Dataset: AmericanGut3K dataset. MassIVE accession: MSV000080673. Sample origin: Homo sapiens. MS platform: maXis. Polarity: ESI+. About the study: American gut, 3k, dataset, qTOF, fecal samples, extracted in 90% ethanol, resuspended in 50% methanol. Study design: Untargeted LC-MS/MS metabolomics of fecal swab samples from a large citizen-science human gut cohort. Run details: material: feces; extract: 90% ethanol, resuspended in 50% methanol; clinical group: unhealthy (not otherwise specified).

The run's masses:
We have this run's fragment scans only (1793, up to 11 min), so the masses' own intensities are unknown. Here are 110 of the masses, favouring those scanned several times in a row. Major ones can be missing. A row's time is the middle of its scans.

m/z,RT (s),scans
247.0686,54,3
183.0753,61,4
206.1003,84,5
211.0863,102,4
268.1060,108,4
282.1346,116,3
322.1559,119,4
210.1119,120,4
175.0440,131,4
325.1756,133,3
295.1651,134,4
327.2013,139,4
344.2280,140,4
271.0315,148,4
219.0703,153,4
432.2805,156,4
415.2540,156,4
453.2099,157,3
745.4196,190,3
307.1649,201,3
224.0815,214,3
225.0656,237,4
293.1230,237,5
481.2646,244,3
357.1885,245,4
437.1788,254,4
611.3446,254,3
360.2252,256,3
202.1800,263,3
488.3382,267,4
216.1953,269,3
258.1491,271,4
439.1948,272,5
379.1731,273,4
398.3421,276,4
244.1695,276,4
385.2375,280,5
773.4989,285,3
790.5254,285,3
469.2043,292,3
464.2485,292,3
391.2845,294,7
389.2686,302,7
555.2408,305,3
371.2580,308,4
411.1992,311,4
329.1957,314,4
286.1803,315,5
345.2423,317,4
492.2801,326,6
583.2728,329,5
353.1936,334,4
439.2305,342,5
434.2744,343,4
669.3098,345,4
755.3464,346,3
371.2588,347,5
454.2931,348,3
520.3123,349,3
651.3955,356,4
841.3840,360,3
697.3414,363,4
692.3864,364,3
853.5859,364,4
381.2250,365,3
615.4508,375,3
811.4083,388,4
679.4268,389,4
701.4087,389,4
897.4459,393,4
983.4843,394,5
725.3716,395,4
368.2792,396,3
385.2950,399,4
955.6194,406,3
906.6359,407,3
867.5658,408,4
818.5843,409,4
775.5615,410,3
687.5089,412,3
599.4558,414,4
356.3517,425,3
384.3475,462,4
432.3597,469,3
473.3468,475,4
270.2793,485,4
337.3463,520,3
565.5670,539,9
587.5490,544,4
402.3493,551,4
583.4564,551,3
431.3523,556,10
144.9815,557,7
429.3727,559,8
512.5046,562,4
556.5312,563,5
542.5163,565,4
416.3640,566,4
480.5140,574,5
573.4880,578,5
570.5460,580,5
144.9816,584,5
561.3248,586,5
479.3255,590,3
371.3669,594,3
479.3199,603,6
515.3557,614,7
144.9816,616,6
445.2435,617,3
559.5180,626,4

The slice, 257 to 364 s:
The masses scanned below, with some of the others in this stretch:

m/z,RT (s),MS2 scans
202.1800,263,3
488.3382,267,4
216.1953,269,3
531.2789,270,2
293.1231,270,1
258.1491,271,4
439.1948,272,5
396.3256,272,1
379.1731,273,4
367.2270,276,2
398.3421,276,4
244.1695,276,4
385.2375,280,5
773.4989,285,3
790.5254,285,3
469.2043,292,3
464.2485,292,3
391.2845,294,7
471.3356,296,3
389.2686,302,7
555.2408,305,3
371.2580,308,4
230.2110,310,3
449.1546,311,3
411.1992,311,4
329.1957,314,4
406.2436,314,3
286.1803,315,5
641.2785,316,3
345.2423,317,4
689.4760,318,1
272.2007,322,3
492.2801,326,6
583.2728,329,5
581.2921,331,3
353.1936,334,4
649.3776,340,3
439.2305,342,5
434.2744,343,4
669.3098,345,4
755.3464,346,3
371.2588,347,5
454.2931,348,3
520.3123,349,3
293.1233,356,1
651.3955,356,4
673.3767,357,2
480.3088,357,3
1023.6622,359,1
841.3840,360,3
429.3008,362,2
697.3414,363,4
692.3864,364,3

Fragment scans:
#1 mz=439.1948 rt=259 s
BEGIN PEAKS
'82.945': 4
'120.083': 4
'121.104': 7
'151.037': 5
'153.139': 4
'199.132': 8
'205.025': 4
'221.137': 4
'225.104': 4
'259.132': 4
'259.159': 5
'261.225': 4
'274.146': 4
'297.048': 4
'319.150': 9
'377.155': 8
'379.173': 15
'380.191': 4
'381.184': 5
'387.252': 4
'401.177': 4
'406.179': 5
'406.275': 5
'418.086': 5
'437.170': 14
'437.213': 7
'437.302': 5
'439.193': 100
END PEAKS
Ion formula probably C20H32NaO9+. This scan alone may not settle the call.

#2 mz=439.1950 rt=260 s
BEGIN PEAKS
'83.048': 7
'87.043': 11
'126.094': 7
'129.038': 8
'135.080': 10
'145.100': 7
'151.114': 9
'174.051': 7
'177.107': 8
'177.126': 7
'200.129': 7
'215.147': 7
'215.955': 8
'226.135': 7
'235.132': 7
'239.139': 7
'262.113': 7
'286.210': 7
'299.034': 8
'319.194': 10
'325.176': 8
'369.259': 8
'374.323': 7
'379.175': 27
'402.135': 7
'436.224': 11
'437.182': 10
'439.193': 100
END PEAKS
Ion formula probably C20H32NaO9+. This scan alone may not settle the call.

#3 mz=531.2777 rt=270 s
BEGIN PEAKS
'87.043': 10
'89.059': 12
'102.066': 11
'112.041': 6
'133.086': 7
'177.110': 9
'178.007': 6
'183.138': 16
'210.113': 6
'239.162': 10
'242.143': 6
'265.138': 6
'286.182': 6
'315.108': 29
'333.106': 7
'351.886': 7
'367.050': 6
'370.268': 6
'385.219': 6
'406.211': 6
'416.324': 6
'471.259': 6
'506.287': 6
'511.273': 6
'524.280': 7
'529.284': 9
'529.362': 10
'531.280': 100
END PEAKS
Precursor loses C6H10O4 to 385.219. Low-mass fragments fit 133.086 C6H13O3+, 89.059 C4H9O2+. Possible markers: 133.086 (polyethylene glycol unit), 89.059 (polyethylene glycol unit).

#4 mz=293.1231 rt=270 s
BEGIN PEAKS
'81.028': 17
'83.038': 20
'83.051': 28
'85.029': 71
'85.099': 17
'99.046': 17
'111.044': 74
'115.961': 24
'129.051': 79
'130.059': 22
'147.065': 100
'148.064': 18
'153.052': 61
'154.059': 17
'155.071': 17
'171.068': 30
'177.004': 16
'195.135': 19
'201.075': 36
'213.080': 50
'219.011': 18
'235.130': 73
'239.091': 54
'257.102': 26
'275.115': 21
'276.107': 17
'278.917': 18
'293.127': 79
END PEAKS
The ion at 147.065 would be the monomer if this is a proton-bound dimer. Precursor loses 2 H2O to 257.102, 3 H2O to 239.091, C6H10O4 to 147.065. Low-mass fragments fit 111.044 C6H7O2+.

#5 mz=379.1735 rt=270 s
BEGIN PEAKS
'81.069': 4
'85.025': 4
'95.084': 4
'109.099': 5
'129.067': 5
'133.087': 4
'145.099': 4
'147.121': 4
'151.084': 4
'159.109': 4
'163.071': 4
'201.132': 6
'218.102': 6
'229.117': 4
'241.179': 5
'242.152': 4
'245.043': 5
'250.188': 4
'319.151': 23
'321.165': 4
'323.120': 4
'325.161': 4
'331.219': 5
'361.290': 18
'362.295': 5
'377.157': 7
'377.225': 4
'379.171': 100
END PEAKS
The ion is C18H28NaO7+. This scan alone may not settle the call.

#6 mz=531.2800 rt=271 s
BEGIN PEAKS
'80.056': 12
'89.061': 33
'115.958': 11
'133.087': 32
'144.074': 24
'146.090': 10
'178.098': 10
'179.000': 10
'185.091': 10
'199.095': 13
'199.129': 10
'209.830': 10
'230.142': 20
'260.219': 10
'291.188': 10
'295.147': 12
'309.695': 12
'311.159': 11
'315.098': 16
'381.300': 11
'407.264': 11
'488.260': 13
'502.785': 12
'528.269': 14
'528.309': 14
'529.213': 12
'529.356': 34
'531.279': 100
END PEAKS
Ion formula probably C26H43O11+. Some main peaks are unassigned, so the spectrum may be mixed.

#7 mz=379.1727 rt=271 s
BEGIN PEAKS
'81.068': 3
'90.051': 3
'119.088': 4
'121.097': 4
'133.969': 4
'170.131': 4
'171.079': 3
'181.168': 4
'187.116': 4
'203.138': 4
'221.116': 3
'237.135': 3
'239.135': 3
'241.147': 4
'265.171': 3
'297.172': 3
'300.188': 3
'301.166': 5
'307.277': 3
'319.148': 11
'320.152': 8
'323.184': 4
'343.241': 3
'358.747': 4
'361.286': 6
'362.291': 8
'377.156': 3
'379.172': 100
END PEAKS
The ion is C18H28NaO7+. This scan alone may not settle the call.

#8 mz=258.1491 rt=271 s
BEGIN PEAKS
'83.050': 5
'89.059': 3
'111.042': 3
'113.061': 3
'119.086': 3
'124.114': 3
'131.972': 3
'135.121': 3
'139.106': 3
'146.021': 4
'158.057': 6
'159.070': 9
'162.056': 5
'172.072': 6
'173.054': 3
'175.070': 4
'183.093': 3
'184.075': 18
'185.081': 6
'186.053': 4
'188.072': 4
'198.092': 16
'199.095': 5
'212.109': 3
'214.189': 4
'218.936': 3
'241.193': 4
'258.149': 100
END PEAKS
Low-mass fragments fit 119.086 C9H11+.

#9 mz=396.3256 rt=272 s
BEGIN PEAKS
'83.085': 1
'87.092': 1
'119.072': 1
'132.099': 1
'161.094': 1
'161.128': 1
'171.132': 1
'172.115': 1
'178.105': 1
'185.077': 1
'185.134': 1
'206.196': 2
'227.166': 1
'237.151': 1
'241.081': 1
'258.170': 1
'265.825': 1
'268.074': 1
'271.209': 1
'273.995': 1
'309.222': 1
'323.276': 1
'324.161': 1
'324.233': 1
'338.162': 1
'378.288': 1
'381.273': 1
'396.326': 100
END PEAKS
Ion formula probably C27H42NO+. This ion alone may not settle the call.

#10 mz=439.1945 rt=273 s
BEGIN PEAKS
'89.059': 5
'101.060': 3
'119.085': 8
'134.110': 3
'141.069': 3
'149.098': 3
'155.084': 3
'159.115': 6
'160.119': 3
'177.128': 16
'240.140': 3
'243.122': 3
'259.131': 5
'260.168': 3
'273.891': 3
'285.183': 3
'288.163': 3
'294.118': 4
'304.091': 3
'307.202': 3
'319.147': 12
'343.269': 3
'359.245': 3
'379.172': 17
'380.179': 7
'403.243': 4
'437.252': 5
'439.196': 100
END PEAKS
Precursor loses C2H4O2 to 379.172, C6H12O6 to 259.131. Low-mass fragments fit 119.085 C9H11+, 101.060 C5H9O2+, 89.059 C4H9O2+. Possible markers: 89.059 (polyethylene glycol unit).

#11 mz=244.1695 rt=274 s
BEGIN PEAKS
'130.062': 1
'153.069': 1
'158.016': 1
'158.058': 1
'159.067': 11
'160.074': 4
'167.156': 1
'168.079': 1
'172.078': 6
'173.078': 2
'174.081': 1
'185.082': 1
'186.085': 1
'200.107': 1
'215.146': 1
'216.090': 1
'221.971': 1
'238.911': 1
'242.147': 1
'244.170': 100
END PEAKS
C16H22NO+; most likely C16H21NO as [M+H]+. No structure assigned. Confidence 0.87. Likely class: Quinolines and derivatives. This scan alone may not settle the call.
Chance of each structure for C16H21NO [M+H]+: HHQ, CCCCCCCc1cc(=O)c2ccccc2[nH]1, p=0.25; 2-(5-methylhexyl)-1H-quinolin-4-one, CC(C)CCCCc1cc(=O)c2ccccc2[nH]1, p=0.18; none of these, p=0.57
Peak formulas, by exact mass: 244.170 = precursor; 200.107 = C13H14NO+ (C3H8 lost); 160.074 = C10H10NO+ (C6H12 lost); 159.067 = C10H9NO+•

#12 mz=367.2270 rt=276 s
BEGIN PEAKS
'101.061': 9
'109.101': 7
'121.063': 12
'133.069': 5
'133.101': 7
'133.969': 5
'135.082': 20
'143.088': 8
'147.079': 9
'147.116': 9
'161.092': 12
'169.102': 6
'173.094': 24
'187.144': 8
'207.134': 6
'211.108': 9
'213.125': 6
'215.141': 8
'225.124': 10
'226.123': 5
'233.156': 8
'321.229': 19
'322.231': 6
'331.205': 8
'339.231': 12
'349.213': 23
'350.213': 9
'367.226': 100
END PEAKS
Ion formula probably C24H31O3+.

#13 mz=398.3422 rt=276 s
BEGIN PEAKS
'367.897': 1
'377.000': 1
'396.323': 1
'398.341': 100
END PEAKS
Ion formula probably C27H44NO+.

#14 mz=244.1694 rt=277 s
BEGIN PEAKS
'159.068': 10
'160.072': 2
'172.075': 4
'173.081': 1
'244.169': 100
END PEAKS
C16H21NO, seen as [M+H]+; assigned to HHQ, CCCCCCCc1cc(=O)c2ccccc2[nH]1. Confidence 1.00. Likely class: Quinolines and derivatives.
Chance of each structure for C16H21NO [M+H]+: HHQ, CCCCCCCc1cc(=O)c2ccccc2[nH]1, p=1.00; none of these, p=0.00
Peak formulas, by exact mass: 244.169 = precursor; 172.075 = C11H10NO+ (piece *CCc1cc(=O)c2ccccc2[nH]1); 159.068 = C10H9NO+•

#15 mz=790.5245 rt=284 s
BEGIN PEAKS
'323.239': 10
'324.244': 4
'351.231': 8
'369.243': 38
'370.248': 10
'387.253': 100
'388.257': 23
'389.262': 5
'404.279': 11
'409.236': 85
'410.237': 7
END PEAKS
The ion is C48H72NO8+. This ion alone may not settle the call. Confidence 0.90.
Peak formulas, by exact mass: 409.236 = C26H33O4+; 404.279 = C24H38NO4+; 387.253 = C24H35O4+; 369.243 = C24H33O3+; 351.231 = C24H31O2+

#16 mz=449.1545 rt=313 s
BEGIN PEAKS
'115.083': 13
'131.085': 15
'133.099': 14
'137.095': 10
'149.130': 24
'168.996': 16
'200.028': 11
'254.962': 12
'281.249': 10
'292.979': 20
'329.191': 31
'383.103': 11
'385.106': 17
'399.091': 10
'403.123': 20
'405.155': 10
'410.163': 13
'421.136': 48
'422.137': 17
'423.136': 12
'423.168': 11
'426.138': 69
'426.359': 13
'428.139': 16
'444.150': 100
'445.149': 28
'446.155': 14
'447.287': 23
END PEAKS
The ion is C19H31KNaO8+. This ion alone may not settle the call. Some main peaks are unassigned, so the spectrum may be mixed.

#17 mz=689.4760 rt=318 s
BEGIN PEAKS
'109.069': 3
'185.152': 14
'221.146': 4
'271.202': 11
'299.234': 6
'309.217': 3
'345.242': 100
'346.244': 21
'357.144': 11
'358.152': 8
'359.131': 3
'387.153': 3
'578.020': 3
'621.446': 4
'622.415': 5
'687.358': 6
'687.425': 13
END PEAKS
Ion formula probably C44H65O6+. This scan alone may not settle the call. Confidence 0.80.
Peak formulas, by exact mass: 345.242 = C22H33O3+; 185.152 = C11H21O2+

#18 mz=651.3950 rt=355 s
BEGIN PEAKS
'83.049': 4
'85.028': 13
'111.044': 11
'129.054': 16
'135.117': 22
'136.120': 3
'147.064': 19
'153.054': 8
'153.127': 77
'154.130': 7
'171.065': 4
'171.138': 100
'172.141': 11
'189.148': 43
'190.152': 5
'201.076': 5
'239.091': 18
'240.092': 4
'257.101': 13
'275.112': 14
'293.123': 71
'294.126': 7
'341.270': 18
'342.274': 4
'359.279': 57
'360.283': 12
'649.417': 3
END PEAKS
C32H59O13+; most likely C32H58O13 as [M+H]+. No structure assigned. Confidence 0.99. Likely class: Fatty Acyls.
Chance of each structure for C32H58O13 [M+H]+: Rha-Rha-C10-C10, CCCCCCCC(CC(=O)O)OC(=O)CC(CCCCCCC)OC1OC(C)C(O)C(O)C1OC1OC(C)C(O)C(O)C1O, p=0.49; CCCCCCCC(CC(=O)O)OC(=O)CC(CCCCCCC)OC1OC(C)C(O)C(OC2OC(C)C(O)C(O)C2O)C1O, p=0.08; none of these, p=0.43
Peak formulas, by exact mass: 359.279 = C20H39O5+; 293.123 = C12H21O8+; 275.112 = C12H19O7+; 257.101 = C12H17O6+; 239.091 = C12H15O5+; 189.148 = C10H21O3+; 171.138 = C10H19O2+; 171.065 = C8H11O4+; 153.127 = C10H17O+; 153.054 = C8H9O3+; 147.064 = C6H11O4+; 135.117 = C10H15+; 129.054 = C6H9O3+; 111.044 = C6H7O2+; 85.028 = C4H5O2+

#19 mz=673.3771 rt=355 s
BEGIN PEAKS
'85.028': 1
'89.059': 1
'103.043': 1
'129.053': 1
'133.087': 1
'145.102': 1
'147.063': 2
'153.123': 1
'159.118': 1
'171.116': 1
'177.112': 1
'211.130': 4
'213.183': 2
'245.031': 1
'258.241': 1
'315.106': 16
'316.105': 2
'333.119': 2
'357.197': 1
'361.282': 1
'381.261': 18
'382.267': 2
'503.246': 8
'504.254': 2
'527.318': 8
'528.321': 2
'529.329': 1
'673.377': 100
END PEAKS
Comes out with scan 18, and the two masses fit one molecule, C32H58O13, as [M+H]+ there and [M+Na]+ here. Tentatively Rha-Rha-C10-C10, CCCCCCCC(CC(=O)O)OC(=O)CC(CCCCCCC)OC1OC(C)C(O)C(O)C1OC1OC(C)C(O)C(O)C1O or a related isomer (C32H58O13, [M+Na]+). Confidence 0.64. Likely class: Fatty Acyls.
Peak formulas, by exact mass: 673.377 = precursor; 527.318 = C26H48NaO9+; 333.119 = C14H21O9+; 315.106 = C14H19O8+; 211.130 = C10H20NaO3+; 177.112 = C8H17O4+; 171.116 = C13H15+; 129.053 = C4H10NaO3+; 89.059 = C4H9O2+; 85.028 = C4H5O2+

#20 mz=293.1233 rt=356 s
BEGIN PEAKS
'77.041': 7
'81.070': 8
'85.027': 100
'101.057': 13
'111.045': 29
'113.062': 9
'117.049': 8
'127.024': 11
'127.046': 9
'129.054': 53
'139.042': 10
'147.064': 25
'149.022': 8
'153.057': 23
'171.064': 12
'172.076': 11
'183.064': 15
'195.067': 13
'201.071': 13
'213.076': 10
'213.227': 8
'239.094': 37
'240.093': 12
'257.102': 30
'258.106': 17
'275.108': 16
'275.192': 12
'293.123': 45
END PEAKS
Ion formula probably C12H21O8+.

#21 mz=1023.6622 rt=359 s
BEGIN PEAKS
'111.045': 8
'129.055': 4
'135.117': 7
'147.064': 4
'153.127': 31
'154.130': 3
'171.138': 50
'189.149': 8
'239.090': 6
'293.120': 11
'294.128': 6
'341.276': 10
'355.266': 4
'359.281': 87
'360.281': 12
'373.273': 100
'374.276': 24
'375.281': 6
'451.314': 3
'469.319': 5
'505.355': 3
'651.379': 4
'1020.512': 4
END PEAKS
Low-mass fragments fit 171.138 C10H19O2+, 153.127 C10H17O+, 135.117 C10H15+.

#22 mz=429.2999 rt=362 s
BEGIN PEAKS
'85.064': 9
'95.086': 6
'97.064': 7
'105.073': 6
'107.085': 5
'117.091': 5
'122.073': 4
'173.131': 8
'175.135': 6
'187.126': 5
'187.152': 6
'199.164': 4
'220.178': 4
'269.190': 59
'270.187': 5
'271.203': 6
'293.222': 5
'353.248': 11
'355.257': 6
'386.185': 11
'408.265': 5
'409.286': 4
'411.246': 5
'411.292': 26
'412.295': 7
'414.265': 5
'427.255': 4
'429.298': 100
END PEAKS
The ion is C27H41O4+. Confidence 0.94.
Peak formulas, by exact mass: 429.298 = precursor; 353.248 = C24H33O2+ (C3H8O2 lost); 269.190 = C19H25O+; 117.091 = C6H13O2+; 107.085 = C8H11+; 97.064 = C6H9O+; 95.086 = C7H11+; 85.064 = C5H9O+

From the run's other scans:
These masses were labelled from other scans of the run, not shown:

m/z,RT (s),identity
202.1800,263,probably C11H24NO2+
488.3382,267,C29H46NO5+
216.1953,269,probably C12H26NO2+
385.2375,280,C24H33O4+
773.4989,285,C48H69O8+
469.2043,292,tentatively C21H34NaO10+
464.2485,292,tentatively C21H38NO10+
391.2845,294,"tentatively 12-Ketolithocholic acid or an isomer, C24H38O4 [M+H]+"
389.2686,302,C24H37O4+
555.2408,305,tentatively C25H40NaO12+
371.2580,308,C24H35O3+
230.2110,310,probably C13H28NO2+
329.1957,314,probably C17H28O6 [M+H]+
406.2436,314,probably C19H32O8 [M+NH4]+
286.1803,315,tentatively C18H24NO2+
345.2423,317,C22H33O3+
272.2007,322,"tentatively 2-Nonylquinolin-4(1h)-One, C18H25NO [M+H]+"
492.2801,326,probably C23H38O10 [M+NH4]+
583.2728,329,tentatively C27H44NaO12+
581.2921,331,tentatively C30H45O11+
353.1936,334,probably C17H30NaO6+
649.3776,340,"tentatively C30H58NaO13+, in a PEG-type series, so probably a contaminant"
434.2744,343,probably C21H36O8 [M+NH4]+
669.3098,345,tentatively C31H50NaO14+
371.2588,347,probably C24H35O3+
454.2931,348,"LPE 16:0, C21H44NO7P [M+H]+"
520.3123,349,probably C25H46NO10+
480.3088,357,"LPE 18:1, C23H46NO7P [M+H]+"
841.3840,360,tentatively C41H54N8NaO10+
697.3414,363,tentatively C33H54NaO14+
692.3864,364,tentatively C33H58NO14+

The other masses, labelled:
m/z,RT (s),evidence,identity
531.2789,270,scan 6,tentatively C26H43O11+ (the spectrum may be mixed)
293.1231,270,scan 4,unknown
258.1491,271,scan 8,unknown
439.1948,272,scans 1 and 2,tentatively C20H32NaO9+
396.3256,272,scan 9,tentatively C27H42NO+
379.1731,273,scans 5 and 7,probably C18H28NaO7+
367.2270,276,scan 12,tentatively C24H31O3+
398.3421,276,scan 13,tentatively C27H44NO+
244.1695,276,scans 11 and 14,"HHQ, C16H21NO [M+H]+"
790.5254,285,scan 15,probably C48H72NO8+
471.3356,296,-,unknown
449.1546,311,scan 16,probably C19H31KNaO8+ (the spectrum may be mixed)
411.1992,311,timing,probably [M+Na]+ of the molecule that gives 406.2436 (C19H32O8)
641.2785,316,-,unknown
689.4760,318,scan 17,tentatively C44H65O6+
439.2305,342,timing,probably [M+Na]+ of the molecule that gives 434.2744 (C21H36O8)
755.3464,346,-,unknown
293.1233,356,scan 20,tentatively C12H21O8+
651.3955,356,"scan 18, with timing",probably [M+H]+ of the molecule that gives 673.3767 (tentatively Rha-Rha-C10-C10 or an isomer)
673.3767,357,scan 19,"tentatively Rha-Rha-C10-C10 or an isomer, C32H58O13 [M+Na]+"
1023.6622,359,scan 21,unknown
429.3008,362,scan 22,C27H41O4+

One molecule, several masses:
- At 314 s, 2 masses probably come from one molecule, C19H32O8: 406.2436 [M+NH4]+ and 411.1992 [M+Na]+.
- At 343 s, 2 masses probably come from one molecule, C21H36O8: 434.2744 [M+NH4]+ and 439.2305 [M+Na]+.
- At 357 s, 2 masses probably come from one molecule, tentatively Rha-Rha-C10-C10 or an isomer (C32H58O13): 673.3767 [M+Na]+ and 651.3955 [M+H]+.